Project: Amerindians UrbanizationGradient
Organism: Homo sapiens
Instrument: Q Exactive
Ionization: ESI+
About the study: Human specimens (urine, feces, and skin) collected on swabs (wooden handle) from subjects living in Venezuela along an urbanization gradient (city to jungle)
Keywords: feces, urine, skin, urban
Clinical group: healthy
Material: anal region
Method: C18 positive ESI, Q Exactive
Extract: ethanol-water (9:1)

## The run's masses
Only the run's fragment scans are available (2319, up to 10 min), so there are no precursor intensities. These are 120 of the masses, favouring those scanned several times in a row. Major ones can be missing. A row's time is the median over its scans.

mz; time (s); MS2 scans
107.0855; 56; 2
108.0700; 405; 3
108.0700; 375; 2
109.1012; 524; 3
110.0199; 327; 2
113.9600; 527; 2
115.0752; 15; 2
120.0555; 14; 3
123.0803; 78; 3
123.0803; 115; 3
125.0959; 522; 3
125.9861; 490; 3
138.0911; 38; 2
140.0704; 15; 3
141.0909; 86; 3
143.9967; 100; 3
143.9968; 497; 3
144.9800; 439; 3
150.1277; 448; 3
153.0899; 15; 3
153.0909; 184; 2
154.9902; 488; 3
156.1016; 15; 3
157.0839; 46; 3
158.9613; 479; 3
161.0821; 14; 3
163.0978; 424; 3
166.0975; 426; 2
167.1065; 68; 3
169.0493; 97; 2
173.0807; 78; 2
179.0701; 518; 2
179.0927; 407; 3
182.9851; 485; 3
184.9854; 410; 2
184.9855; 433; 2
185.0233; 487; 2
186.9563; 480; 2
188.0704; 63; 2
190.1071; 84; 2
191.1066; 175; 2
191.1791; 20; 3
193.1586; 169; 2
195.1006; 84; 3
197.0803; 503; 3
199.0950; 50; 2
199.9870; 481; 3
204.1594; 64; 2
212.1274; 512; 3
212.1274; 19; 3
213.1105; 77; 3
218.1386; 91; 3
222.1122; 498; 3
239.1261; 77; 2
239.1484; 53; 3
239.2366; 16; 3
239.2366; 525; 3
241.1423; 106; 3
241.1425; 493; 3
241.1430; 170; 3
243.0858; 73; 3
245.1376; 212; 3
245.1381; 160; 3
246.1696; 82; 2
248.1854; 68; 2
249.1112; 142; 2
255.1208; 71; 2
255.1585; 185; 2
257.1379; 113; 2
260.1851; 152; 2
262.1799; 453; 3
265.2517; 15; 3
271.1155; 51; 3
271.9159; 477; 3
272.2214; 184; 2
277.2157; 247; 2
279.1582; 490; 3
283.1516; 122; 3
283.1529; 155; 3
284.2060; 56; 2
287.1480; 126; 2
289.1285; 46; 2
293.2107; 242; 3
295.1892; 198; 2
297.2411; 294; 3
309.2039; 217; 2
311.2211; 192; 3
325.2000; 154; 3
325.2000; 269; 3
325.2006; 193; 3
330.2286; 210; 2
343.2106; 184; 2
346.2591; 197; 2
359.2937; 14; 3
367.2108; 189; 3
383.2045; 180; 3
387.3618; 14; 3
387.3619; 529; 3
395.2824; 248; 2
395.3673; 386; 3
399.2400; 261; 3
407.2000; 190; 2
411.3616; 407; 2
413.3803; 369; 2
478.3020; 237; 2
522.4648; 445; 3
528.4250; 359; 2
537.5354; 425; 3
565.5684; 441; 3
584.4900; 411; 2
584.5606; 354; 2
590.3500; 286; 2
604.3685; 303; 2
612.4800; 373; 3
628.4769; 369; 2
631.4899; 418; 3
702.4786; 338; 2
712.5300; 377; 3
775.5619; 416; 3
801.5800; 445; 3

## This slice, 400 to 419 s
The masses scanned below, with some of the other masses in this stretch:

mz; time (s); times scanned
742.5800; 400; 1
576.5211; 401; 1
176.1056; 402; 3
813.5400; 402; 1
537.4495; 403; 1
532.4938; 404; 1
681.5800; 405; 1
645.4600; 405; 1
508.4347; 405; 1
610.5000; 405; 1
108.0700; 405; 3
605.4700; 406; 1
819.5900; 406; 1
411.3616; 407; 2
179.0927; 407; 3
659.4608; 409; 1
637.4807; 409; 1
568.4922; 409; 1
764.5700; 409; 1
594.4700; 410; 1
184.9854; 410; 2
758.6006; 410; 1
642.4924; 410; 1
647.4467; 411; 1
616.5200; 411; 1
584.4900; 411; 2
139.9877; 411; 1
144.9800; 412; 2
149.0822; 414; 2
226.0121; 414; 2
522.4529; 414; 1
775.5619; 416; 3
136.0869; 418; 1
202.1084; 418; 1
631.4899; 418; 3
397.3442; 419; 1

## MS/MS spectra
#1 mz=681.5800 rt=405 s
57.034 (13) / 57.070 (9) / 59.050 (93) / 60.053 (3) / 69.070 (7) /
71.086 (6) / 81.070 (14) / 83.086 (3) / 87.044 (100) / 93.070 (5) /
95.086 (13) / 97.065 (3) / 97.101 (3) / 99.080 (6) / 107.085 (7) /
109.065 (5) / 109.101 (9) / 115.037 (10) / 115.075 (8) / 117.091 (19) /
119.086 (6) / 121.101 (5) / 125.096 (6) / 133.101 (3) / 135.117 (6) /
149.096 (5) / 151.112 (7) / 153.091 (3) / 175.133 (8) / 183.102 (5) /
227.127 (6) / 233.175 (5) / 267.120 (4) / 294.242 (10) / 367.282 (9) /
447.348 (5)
By mass alone: 135.117 C10H15+, 119.086 C9H11+, 109.101 C8H13+, 107.085 C8H11+, 95.086 C7H11+, 93.070 C7H9+, 87.044 C4H7O2+, 81.070 C6H9+, 71.086 C5H11+, 69.070 C5H9+, 59.050 C3H7O+, 57.070 C4H9+, 57.034 C3H5O+. Formula candidates: C45H77O4+ 0.50.

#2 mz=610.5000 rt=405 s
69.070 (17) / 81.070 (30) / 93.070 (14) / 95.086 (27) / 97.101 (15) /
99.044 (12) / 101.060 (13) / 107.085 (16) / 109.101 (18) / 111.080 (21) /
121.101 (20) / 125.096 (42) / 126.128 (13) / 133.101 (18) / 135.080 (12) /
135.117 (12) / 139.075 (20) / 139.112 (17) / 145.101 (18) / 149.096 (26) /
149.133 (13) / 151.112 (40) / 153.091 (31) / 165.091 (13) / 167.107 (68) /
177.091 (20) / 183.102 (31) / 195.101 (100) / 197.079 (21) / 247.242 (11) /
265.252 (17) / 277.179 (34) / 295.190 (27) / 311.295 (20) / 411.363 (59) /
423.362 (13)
By mass alone: 149.133 C11H17+, 145.101 C11H13+, 135.117 C10H15+, 126.128 C8H16N+, 109.101 C8H13+, 107.085 C8H11+, 97.101 C7H13+, 95.086 C7H11+, 93.070 C7H9+, 81.070 C6H9+, 69.070 C5H9+.

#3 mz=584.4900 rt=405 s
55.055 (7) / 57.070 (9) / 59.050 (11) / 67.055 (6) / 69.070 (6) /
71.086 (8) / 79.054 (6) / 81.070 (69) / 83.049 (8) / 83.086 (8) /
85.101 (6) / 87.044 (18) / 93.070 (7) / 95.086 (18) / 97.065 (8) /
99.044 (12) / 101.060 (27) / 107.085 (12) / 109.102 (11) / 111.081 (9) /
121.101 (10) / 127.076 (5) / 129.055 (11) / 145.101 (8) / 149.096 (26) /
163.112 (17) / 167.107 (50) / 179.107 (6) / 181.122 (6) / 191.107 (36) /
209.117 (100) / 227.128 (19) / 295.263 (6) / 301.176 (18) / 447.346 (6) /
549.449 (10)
Formula candidates: C34H66NO6+ 0.50. The first would be C34H62O6 as [M+NH4]+. If C34H66NO6+: fragment formulas: 549.449 C34H61O5+, 295.263 C19H35O2+, 227.128 C12H19O4+, 209.117 C12H17O3+, 191.107 C12H15O2+, 181.122 C11H17O2+, 179.107 C11H15O2+, 167.107 C10H15O2+, 163.112 C11H15O+, 149.096 C10H13O+, 145.101 C11H13+, 129.055 C6H9O3+, 127.076 C7H11O2+, 111.081 C7H11O+, 109.102 C8H13+, 107.085 C8H11+, 101.060 C5H9O2+, 99.044 C5H7O2+, 97.065 C6H9O+, 95.086 C7H11+, 93.070 C7H9+, 87.044 C4H7O2+, 85.101 C6H13+, 83.086 C6H11+, 83.049 C5H7O+, 81.070 C6H9+, 79.054 C6H7+, 71.086 C5H11+, 69.070 C5H9+, 67.055 C5H7+, 59.050 C3H7O+, 57.070 C4H9+, 55.055 C4H7+.

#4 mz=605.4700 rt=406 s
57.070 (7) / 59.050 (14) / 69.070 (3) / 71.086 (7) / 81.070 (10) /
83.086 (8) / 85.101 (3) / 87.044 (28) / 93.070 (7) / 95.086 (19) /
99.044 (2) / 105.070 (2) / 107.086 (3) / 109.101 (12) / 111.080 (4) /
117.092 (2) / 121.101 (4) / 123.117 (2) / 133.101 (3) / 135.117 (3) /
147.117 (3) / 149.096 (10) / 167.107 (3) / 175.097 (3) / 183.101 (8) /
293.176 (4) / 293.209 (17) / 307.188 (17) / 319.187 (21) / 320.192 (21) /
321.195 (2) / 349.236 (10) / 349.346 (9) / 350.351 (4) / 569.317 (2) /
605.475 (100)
By mass alone: 149.096 C10H13O+, 147.117 C11H15+, 135.117 C10H15+, 123.117 C9H15+, 117.092 C6H13O2+, 109.101 C8H13+, 107.086 C8H11+, 105.070 C8H9+, 99.044 C5H7O2+, 95.086 C7H11+, 93.070 C7H9+, 87.044 C4H7O2+, 85.101 C6H13+, 83.086 C6H11+, 81.070 C6H9+, 71.086 C5H11+, 69.070 C5H9+, 59.050 C3H7O+, 57.070 C4H9+.

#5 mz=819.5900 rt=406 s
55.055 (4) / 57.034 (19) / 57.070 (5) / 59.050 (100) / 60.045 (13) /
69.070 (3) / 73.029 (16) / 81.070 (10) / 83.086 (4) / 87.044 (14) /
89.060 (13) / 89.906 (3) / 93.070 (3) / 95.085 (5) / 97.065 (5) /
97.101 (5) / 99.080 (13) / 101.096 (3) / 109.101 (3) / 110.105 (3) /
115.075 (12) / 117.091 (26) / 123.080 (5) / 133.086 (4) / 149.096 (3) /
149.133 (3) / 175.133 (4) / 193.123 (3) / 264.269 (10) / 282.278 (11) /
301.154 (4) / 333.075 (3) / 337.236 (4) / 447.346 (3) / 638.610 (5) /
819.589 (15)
By mass alone: 89.060 C4H9O2+, 87.044 C4H7O2+, 81.070 C6H9+, 73.029 C3H5O2+, 60.045 C2H6NO+, 59.050 C3H7O+, 57.070 C4H9+, 57.034 C3H5O+.

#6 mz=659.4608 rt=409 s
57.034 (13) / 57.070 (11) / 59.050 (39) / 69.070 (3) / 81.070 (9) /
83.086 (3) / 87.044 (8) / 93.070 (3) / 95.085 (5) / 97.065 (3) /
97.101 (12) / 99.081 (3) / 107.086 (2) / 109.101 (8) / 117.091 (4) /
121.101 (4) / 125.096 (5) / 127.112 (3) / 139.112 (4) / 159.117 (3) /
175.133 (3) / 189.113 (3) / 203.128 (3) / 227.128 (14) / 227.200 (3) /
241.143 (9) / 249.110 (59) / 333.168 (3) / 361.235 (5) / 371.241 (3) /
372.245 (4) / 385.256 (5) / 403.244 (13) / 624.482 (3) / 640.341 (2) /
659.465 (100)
By mass alone: 109.101 C8H13+, 97.101 C7H13+, 95.085 C7H11+, 93.070 C7H9+, 87.044 C4H7O2+, 83.086 C6H11+, 81.070 C6H9+, 69.070 C5H9+, 59.050 C3H7O+, 57.070 C4H9+, 57.034 C3H5O+.

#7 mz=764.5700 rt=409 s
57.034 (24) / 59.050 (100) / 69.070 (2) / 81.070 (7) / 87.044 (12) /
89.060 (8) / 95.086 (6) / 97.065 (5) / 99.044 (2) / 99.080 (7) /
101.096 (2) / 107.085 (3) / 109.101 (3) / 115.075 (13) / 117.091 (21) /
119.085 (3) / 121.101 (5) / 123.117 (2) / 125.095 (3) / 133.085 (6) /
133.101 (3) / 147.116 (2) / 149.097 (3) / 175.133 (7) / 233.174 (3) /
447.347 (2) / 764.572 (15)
By mass alone: 95.086 C7H11+, 89.060 C4H9O2+, 87.044 C4H7O2+, 81.070 C6H9+, 59.050 C3H7O+, 57.034 C3H5O+.

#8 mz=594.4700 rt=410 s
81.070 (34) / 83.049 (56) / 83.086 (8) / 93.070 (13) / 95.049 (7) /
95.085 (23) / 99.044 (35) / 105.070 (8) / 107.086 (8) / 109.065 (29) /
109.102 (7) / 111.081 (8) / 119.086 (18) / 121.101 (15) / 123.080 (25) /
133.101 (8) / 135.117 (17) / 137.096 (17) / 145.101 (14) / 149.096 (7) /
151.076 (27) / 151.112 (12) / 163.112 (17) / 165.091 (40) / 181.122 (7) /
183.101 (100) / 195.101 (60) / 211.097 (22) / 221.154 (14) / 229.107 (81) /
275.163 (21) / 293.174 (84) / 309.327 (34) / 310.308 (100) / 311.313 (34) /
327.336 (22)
By mass alone: 151.112 C10H15O+, 145.101 C11H13+, 135.117 C10H15+, 119.086 C9H11+, 111.081 C7H11O+, 109.102 C8H13+, 107.086 C8H11+, 105.070 C8H9+, 95.085 C7H11+, 93.070 C7H9+, 83.086 C6H11+, 81.070 C6H9+.

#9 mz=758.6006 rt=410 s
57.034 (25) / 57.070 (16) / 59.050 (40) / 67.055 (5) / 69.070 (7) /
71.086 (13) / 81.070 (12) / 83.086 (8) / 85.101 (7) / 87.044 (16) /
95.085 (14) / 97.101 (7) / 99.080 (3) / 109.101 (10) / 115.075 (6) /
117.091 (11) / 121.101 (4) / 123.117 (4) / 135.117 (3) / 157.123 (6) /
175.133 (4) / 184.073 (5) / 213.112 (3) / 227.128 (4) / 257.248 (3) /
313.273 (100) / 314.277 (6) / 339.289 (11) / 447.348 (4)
Tentative composition C43H85NO7P+. Estimated probability 0.61.
Assigned peaks: 57.034 = C3H5O+; 57.070 = C4H9+; 59.050 = C3H7O+; 67.055 = C5H7+; 69.070 = C5H9+; 71.086 = C5H11+; 81.070 = C6H9+; 83.086 = C6H11+; 85.101 = C6H13+; 87.044 = C4H7O2+; 95.085 = C7H11+; 97.101 = C7H13+; 109.101 = C8H13+; 115.075 = C6H11O2+; 117.091 = C6H13O2+; 123.117 = C9H15+; 157.123 = C9H17O2+; 175.133 = C9H19O3+; 184.073 = C5H15NO4P+; 313.273 = C19H37O3+; 339.289 = C21H39O3+

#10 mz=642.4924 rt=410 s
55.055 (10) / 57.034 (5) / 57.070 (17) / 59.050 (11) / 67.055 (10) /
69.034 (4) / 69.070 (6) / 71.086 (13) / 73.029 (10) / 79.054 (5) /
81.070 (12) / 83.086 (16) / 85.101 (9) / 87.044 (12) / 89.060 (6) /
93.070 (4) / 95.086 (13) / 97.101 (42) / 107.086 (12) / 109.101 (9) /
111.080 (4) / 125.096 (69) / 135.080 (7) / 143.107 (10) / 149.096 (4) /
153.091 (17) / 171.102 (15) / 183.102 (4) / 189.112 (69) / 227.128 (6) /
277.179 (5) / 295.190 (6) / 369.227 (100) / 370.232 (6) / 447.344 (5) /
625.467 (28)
Likely formula C36H64O8 ([M+NH4]+, ion C36H68NO8+). Another ion of the same compound would help confirm this. Estimated probability 0.74.
Assigned peaks: 55.055 = C4H7+; 57.034 = C3H5O+; 57.070 = C4H9+; 59.050 = C3H7O+; 67.055 = C5H7+; 69.070 = C5H9+; 71.086 = C5H11+; 73.029 = C3H5O2+; 79.054 = C6H7+; 81.070 = C6H9+; 83.086 = C6H11+; 85.101 = C6H13+; 87.044 = C4H7O2+; 93.070 = C7H9+; 95.086 = C7H11+; 97.101 = C7H13+; 107.086 = C8H11+; 109.101 = C8H13+; 135.080 = C9H11O+; 143.107 = C8H15O2+; 153.091 = C9H13O2+; 171.102 = C9H15O3+; 189.112 = C9H17O4+; 227.128 = C12H19O4+; 277.179 = C17H25O3+; 295.190 = C17H27O4+; 369.227 = C20H33O6+; 625.467 = C36H65O8+ loss of NH3

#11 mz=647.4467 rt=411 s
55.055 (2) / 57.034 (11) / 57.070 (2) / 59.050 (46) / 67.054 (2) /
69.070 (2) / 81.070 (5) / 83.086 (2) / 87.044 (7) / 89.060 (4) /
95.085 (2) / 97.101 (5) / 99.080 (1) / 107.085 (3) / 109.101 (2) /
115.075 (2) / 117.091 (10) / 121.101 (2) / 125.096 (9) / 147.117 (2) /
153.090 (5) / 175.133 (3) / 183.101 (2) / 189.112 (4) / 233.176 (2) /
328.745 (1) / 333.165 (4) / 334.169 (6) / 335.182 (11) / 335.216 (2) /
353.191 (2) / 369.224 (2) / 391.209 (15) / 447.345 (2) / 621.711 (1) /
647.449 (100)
Appears at about the same time as scan 10, and together they fit one molecule, C36H64O8, as [M+NH4]+ there and [M+Na]+ here. The ion is then C36H64NaO8+.
Assigned peaks: 57.034 = C3H5O+; 57.070 = C4H9+; 59.050 = C3H7O+; 69.070 = C5H9+; 81.070 = C6H9+; 83.086 = C6H11+; 87.044 = C4H7O2+; 95.085 = C7H11+; 97.101 = C7H13+; 107.085 = C8H11+; 115.075 = C6H11O2+; 117.091 = C6H13O2+; 153.090 = C9H13O2+; 175.133 = C9H19O3+; 183.101 = C10H15O3+; 189.112 = C9H17O4+; 233.176 = C12H25O4+; 335.182 = C17H28NaO5+; 369.224 = C18H34NaO6+; 391.209 = C20H32NaO6+; 647.449 = C36H64NaO8+ precursor

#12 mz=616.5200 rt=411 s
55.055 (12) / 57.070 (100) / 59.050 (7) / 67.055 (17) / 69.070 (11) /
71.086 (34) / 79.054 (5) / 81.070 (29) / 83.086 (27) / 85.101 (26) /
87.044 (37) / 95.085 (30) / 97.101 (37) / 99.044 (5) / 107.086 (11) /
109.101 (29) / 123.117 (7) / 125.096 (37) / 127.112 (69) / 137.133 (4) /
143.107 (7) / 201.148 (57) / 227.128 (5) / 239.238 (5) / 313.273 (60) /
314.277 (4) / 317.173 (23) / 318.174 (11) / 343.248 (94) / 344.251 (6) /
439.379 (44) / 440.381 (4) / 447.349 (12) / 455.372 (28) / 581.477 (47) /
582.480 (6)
By mass alone: 143.107 C8H15O2+, 123.117 C9H15+, 109.101 C8H13+, 107.086 C8H11+, 97.101 C7H13+, 95.085 C7H11+, 87.044 C4H7O2+, 85.101 C6H13+, 83.086 C6H11+, 81.070 C6H9+, 79.054 C6H7+, 71.086 C5H11+, 69.070 C5H9+, 67.055 C5H7+, 59.050 C3H7O+, 57.070 C4H9+, 55.055 C4H7+.

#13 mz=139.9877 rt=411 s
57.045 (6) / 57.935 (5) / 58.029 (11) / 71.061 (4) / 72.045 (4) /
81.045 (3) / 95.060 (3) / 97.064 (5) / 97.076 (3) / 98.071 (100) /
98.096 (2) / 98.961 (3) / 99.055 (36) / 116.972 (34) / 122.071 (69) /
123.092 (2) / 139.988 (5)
Likely inorganic or metal-containing ion. A better scan would help confirm this. Estimated probability 0.78.

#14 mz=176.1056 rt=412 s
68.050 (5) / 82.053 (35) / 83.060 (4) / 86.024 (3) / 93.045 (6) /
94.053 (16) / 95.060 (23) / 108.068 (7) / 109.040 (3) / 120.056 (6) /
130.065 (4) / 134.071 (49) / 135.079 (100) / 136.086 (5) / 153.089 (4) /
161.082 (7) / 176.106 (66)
By mass alone: 68.050 C4H6N+.

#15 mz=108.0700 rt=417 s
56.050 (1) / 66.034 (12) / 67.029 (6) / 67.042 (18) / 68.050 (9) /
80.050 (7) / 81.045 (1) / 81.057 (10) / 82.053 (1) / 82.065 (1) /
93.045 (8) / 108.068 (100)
By mass alone: 93.045 C5H5N2+, 81.045 C4H5N2+, 80.050 C5H6N+, 68.050 C4H6N+, 67.029 C3H3N2+, 66.034 C4H4N+.

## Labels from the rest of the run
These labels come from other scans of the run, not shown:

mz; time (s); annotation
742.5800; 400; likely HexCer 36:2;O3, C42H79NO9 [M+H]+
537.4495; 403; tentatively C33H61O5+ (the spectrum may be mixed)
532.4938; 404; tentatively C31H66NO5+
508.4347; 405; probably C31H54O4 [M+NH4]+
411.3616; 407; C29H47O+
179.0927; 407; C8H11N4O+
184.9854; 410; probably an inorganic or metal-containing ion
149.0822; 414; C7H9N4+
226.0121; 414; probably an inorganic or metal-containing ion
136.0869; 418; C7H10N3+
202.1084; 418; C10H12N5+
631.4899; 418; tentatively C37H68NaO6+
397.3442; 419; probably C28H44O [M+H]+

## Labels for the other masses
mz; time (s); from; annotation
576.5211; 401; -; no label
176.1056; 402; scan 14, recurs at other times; no label (perhaps background, or a peak's tail)
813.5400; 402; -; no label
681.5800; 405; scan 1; no label
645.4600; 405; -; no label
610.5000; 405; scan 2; no label
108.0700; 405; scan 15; no label
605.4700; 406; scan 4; no label
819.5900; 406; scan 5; no label
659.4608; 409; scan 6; no label
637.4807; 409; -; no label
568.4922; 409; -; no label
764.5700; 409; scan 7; no label
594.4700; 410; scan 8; no label
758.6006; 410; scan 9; tentatively C43H85NO7P+
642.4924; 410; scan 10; probably C36H64O8 [M+NH4]+
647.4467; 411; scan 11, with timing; probably [M+Na]+ of the molecule that gives 642.4924 (C36H64O8)
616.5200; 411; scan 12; no label
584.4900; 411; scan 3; no label
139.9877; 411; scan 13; probably an inorganic or metal-containing ion
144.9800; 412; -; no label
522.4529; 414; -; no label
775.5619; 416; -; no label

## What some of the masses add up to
- At 410 s, 2 masses probably come from one molecule, C36H64O8: 642.4924 [M+NH4]+ and 647.4467 [M+Na]+.